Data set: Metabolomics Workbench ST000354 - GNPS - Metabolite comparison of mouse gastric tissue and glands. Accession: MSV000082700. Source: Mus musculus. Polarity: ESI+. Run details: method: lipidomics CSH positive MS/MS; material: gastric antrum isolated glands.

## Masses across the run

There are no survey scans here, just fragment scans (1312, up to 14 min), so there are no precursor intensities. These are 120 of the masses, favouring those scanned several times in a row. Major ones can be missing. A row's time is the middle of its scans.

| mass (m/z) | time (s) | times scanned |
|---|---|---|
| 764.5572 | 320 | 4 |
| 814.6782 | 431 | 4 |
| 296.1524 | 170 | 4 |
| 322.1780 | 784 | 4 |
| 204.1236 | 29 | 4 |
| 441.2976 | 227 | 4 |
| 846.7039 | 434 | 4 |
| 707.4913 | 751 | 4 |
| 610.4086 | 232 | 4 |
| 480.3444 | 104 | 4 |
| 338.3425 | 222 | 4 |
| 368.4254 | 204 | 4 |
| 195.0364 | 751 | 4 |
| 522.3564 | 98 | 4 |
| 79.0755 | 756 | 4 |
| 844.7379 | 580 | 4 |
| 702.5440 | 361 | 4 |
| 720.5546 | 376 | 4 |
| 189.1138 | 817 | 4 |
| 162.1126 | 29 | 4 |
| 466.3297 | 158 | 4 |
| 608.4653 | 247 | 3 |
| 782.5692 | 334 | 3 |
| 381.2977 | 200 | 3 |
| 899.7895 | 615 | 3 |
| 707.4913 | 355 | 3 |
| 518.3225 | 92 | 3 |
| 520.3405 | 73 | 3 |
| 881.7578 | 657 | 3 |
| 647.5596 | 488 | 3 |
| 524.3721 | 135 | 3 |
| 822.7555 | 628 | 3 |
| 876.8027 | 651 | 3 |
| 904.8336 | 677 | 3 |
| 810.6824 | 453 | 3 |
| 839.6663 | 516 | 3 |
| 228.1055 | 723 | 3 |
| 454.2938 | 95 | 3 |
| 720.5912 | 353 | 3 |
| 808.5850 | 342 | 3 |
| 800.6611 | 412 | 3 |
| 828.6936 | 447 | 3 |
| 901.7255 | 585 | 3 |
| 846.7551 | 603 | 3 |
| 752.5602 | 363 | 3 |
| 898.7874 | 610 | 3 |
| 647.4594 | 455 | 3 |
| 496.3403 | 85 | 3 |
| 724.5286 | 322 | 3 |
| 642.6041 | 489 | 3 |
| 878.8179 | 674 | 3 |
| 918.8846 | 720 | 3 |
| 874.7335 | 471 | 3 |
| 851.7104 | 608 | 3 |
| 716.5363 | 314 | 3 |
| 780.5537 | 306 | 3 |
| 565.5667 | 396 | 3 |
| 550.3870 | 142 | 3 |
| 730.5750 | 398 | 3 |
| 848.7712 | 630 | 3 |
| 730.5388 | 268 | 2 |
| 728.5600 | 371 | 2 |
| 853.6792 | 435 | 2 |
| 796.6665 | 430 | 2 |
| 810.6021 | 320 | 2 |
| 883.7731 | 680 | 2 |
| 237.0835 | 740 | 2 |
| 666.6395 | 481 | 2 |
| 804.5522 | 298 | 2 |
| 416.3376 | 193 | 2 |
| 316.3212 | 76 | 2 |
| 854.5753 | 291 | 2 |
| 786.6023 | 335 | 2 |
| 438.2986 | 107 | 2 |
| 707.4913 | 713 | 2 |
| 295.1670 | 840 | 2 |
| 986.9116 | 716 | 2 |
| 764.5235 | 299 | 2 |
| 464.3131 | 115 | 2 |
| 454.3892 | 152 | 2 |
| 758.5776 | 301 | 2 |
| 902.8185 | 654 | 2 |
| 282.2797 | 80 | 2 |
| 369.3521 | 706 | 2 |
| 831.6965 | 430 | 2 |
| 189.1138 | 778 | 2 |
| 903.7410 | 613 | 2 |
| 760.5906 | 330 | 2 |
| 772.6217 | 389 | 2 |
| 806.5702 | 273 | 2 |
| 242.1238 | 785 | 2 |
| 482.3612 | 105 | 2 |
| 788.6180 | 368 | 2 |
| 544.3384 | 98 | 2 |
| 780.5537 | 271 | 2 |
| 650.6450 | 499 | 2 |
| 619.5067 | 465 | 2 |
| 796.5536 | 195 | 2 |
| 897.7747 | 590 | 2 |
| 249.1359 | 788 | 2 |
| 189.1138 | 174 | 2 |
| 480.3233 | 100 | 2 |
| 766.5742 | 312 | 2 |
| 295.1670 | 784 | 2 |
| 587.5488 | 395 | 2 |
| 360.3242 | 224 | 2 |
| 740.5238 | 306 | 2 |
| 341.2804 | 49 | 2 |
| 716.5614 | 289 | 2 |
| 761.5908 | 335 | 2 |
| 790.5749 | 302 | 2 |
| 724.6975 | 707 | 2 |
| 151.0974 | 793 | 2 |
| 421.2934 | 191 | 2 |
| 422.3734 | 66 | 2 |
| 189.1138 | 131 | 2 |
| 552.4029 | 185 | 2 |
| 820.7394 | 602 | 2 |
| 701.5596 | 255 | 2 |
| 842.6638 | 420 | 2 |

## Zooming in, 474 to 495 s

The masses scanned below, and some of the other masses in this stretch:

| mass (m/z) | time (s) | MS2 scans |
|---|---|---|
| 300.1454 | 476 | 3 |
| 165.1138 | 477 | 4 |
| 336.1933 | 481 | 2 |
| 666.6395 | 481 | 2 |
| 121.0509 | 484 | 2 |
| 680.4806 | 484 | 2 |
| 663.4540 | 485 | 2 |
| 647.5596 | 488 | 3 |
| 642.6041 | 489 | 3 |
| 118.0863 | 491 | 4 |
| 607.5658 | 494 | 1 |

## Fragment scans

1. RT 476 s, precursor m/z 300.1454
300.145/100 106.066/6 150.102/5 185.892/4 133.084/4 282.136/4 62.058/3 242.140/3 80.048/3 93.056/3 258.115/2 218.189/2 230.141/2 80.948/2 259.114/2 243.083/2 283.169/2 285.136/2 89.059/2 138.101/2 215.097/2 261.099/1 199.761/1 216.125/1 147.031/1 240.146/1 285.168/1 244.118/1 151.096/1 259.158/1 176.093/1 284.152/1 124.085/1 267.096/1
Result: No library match. No formula scored well. Small ions: 150.102 C8H12N3+, 106.066 C7H8N+, 89.059 C4H9O2+.

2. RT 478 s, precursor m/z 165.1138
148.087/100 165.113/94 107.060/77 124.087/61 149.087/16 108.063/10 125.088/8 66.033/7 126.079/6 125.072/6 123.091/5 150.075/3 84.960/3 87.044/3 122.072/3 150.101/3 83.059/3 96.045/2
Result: Ion formula C8H13N4+; adduct and structure open. A better scan would help confirm this. Confidence 0.98.
Fragment ions: m/z 165.113 C8H13N4+ (precursor); m/z 148.087 C8H10N3+; m/z 124.087 C6H10N3+; m/z 123.091 C7H11N2+; m/z 107.060 C6H7N2+

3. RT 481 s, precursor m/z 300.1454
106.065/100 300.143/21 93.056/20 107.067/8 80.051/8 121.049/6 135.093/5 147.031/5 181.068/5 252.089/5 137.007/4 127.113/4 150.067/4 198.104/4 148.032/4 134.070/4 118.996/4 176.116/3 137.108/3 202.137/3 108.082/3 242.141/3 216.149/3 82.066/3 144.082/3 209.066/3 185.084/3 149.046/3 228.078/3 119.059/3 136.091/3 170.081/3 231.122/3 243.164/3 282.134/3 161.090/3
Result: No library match. Tentative formulas, best first: C14H22NO6+ 0.51. If C14H22NO6+: peaks explained: 137.007 C3H5O6+, 121.049 C4H9O4+, 106.065 C7H8N+.

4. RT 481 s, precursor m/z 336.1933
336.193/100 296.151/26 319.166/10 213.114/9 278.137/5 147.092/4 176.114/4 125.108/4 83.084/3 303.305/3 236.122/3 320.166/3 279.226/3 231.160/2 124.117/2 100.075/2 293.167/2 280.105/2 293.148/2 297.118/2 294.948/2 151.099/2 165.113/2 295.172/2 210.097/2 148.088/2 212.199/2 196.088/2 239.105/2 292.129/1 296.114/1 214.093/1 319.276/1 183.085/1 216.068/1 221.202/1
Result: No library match. No formula scored well. Neutral losses: NH3 to 319.166. Small ions: 165.113 C8H13N4+, 147.092 C9H11N2+, 125.108 C7H13N2+.

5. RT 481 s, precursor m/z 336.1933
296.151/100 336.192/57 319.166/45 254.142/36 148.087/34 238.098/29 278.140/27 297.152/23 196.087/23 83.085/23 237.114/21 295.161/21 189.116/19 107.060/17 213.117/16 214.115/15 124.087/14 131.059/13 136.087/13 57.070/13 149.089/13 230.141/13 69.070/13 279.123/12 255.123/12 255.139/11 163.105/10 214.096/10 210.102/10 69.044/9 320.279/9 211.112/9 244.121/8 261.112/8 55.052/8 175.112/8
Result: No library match. No formula scored well. Neutral losses: NH3 to 319.166. Small ions: 148.087 C8H10N3+, 136.087 C7H10N3+, 124.087 C6H10N3+, 107.060 C6H7N2+, 69.070 C5H9+, 69.044 C3H5N2+, 57.070 C4H9+.

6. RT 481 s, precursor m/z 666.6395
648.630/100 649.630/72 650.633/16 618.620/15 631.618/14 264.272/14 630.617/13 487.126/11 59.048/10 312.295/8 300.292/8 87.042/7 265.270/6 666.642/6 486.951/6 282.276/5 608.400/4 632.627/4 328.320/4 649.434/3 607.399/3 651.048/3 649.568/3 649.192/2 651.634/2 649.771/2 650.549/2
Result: Ion formula C42H84NO4+; adduct and structure open. A better scan would help confirm this.

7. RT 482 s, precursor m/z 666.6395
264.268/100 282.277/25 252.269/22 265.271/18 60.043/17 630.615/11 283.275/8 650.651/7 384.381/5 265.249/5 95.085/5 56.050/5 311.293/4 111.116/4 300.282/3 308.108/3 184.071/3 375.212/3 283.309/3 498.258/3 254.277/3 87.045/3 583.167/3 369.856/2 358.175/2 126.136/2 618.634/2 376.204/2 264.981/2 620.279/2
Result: Ion C42H84NO4+, likely [M+H]+ of C42H83NO4; structure open. Confidence 0.93. Likely class: Sphingolipids.
Fragment ions: m/z 311.293 C20H39O2+; m/z 264.268 C18H34N+; m/z 252.269 C17H34N+; m/z 95.085 C7H11+; m/z 56.050 C3H6N+

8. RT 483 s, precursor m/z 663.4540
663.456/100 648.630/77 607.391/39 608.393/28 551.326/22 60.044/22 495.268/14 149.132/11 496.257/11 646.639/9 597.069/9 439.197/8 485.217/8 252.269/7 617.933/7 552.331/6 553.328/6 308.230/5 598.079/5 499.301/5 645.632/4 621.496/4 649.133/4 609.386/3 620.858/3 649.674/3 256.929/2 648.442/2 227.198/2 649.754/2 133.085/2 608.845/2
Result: Ion formula C42H64O4P+; adduct and structure open.

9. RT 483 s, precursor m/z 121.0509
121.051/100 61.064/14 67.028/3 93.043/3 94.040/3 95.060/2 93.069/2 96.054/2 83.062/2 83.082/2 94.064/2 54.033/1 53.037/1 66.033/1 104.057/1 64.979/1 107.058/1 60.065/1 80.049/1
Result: Tentative composition C5H5N4+. The call may need more than this one scan.

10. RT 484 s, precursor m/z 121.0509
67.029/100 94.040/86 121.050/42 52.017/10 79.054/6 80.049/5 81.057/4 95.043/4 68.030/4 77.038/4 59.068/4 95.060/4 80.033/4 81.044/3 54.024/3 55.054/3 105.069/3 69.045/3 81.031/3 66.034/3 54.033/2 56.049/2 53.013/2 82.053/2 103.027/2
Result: Tentative composition C5H5N4+. The call may need more than this one scan. Confidence 0.83.
Fragment ions: m/z 121.050 C5H5N4+ (precursor); m/z 94.040 C4H4N3+; m/z 67.029 C3H3N2+
Structure candidates for C5H4N4 [M+H]+, most likely first: Purine, c1ncc2nc[nH]c2n1 (0.40); 2,4,7,8-tetrazabicyclo[4.2.1]nona-1(8),2,4,6(9)-tetraene, C1=NC=Nc2cc1[nH]n2 (0.08); 2-(1H-azirin-2-yl)-1,3,5-triazine, C1=C(c2ncncn2)N1 (0.03); something else (0.49)

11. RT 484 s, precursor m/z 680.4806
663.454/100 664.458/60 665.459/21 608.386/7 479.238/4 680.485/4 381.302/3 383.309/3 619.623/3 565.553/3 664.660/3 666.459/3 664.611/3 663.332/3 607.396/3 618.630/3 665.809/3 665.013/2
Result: [M+NH4]+ of C42H63O4P, probably Tris(2,4-di-tert-butylphenyl)phosphate, CC(C)(C)c1ccc(OP(=O)(Oc2ccc(C(C)(C)C)cc2C(C)(C)C)Oc2ccc(C(C)(C)C)cc2C(C)(C)C)c(C(C)(C)C)c1. Confidence 0.75. Likely class: Organic phosphoric acids and derivatives. A better scan would help confirm this.
Fragment ions: m/z 680.485 C42H67NO4P+ (precursor); m/z 663.454 C42H64O4P+; m/z 608.386 C37H55NO4P+
Structure candidates for C42H63O4P [M+NH4]+, most likely first: Tris(2,4-di-tert-butylphenyl)phosphate, CC(C)(C)c1ccc(OP(=O)(Oc2ccc(C(C)(C)C)cc2C(C)(C)C)Oc2ccc(C(C)(C)C)cc2C(C)(C)C)c(C(C)(C)C)c1 (0.75); something else (0.25)

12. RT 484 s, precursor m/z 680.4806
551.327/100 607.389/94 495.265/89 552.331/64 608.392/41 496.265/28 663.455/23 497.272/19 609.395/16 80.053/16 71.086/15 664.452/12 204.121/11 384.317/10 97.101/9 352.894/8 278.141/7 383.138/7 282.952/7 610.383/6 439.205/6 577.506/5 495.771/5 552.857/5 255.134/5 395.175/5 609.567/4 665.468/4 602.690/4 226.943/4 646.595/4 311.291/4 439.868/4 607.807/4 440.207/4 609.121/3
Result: [M+NH4]+ of C42H63O4P; probably Tris(2,4-di-tert-butylphenyl)phosphate, CC(C)(C)c1ccc(OP(=O)(Oc2ccc(C(C)(C)C)cc2C(C)(C)C)Oc2ccc(C(C)(C)C)cc2C(C)(C)C)c(C(C)(C)C)c1 or a near isomer. Confidence 0.83. Likely class: Organic phosphoric acids and derivatives.
Fragment ions: m/z 663.455 C42H64O4P+; m/z 607.389 C38H56O4P+; m/z 551.327 C34H48O4P+; m/z 495.265 C30H40O4P+; m/z 395.175 C24H28O3P+; m/z 97.101 C7H13+; m/z 71.086 C5H11+
Structure candidates for C42H63O4P [M+NH4]+, most likely first: Tris(2,4-di-tert-butylphenyl)phosphate, CC(C)(C)c1ccc(OP(=O)(Oc2ccc(C(C)(C)C)cc2C(C)(C)C)Oc2ccc(C(C)(C)C)cc2C(C)(C)C)c(C(C)(C)C)c1 (0.39); something else (0.61)

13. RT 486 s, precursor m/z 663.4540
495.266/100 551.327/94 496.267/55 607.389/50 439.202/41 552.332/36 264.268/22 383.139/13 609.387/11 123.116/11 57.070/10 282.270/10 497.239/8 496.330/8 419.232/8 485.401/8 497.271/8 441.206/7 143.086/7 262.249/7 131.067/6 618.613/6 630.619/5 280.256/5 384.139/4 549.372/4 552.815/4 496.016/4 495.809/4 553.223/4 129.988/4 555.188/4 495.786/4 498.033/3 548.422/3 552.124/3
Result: [M+H]+ of C42H63O4P; probably Tris(2,4-di-tert-butylphenyl)phosphate, CC(C)(C)c1ccc(OP(=O)(Oc2ccc(C(C)(C)C)cc2C(C)(C)C)Oc2ccc(C(C)(C)C)cc2C(C)(C)C)c(C(C)(C)C)c1 or a near isomer. Confidence 0.72. Likely class: Organic phosphoric acids and derivatives.
Fragment ions: m/z 607.389 C38H56O4P+; m/z 551.327 C34H48O4P+; m/z 495.266 C30H40O4P+; m/z 439.202 C26H32O4P+; m/z 383.139 C22H24O4P+; m/z 143.086 C11H11+; m/z 123.116 C9H15+; m/z 57.070 C4H9+
Structure candidates for C42H63O4P [M+H]+, most likely first: Tris(2,4-di-tert-butylphenyl)phosphate, CC(C)(C)c1ccc(OP(=O)(Oc2ccc(C(C)(C)C)cc2C(C)(C)C)Oc2ccc(C(C)(C)C)cc2C(C)(C)C)c(C(C)(C)C)c1 (0.40); something else (0.60)

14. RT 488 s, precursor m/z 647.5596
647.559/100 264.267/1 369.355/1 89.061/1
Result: Ion formula C39H76NaO5+; adduct and structure open. Another ion of the same compound would help confirm this.

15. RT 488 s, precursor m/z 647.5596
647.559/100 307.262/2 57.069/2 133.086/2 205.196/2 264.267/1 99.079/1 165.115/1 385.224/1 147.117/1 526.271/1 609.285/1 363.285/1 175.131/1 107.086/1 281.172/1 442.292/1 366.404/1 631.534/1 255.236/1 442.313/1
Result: Ion formula C39H76NaO5+; adduct and structure open. Another ion of the same compound would help confirm this.

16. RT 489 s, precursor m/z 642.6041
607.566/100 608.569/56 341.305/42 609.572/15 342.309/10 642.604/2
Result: DG 18:0_18:0, C39H76O5, [M+NH4]+; diacylglycerol by its class-specific fragments.
Fragment ions: m/z 642.604 C39H80NO5+ (precursor); m/z 607.566 C39H75O4+; m/z 341.305 C21H41O3+

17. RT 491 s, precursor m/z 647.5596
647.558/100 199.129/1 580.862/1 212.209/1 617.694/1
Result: Appears at about the same time as scan 16, and together they fit one molecule, C39H76O5, as [M+NH4]+ there and [M+Na]+ here. So this ion is probably C39H76NaO5+.

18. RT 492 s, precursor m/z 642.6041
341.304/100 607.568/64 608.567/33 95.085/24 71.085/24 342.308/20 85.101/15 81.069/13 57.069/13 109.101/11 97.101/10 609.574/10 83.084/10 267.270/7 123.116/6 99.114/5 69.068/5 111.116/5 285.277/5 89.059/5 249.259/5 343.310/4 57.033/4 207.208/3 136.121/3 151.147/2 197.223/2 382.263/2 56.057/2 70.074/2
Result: Lipid: DG 18:0_18:0 (C39H76O5, [M+NH4]+). The spectrum gives chain length, not branching or attachment site.
Fragment ions: m/z 607.568 C39H75O4+; m/z 341.304 C21H41O3+; m/z 109.101 C8H13+; m/z 97.101 C7H13+; m/z 95.085 C7H11+; m/z 85.101 C6H13+; m/z 71.085 C5H11+; m/z 57.069 C4H9+

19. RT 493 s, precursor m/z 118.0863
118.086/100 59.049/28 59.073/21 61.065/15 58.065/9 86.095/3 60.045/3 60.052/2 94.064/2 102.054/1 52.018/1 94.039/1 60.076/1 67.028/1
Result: Ion formula C5H12NO2+; adduct and structure open. Confidence 1.00.
Fragment ions: m/z 118.086 C5H12NO2+ (precursor); m/z 102.054 C4H8NO2+; m/z 61.065 C3H9O+; m/z 60.045 C2H6NO+; m/z 59.049 C3H7O+; m/z 58.065 C3H8N+; m/z 52.018 C3H2N+
Structure candidates for C5H12NO2 [M]+, most likely first: methoxycarbonyl(trimethyl)azanium, COC(=O)[N+](C)(C)C (0.25); C[N+](C)(C)COC=O (in silico) (0.04); something else (0.71)

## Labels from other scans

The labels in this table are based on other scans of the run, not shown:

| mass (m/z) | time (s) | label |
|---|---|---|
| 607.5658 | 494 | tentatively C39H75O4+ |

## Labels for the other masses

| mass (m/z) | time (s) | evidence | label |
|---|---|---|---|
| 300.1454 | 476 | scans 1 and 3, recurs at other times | no label (perhaps background, or a peak's tail) |
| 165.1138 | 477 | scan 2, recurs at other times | probably C8H13N4+ (perhaps background, or a peak's tail) |
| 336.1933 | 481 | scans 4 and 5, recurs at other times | no label (perhaps background, or a peak's tail) |
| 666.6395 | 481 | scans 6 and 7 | probably C42H83NO4 [M+H]+ |
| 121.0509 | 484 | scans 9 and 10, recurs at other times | tentatively C5H5N4+ (perhaps background, or a peak's tail) |
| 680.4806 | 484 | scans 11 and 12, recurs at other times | likely Tris(2,4-di-tert-butylphenyl)phosphate, C42H63O4P [M+NH4]+, usually a lab contaminant (perhaps background, or a peak's tail) |
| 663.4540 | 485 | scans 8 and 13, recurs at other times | likely Tris(2,4-di-tert-butylphenyl)phosphate or an isomer, C42H63O4P [M+H]+, usually a lab contaminant (perhaps background, or a peak's tail) |
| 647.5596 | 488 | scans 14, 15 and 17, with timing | probably [M+Na]+ of the molecule that gives 642.6041 (DG 18:0_18:0) |
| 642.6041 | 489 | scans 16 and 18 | DG 18:0_18:0, C39H76O5 [M+NH4]+ |
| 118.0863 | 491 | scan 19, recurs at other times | C5H12NO2+ (perhaps background, or a peak's tail) |

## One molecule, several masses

- At 489 s, 2 masses probably come from one molecule, DG 18:0_18:0 (C39H76O5): 642.6041 [M+NH4]+ and 647.5596 [M+Na]+.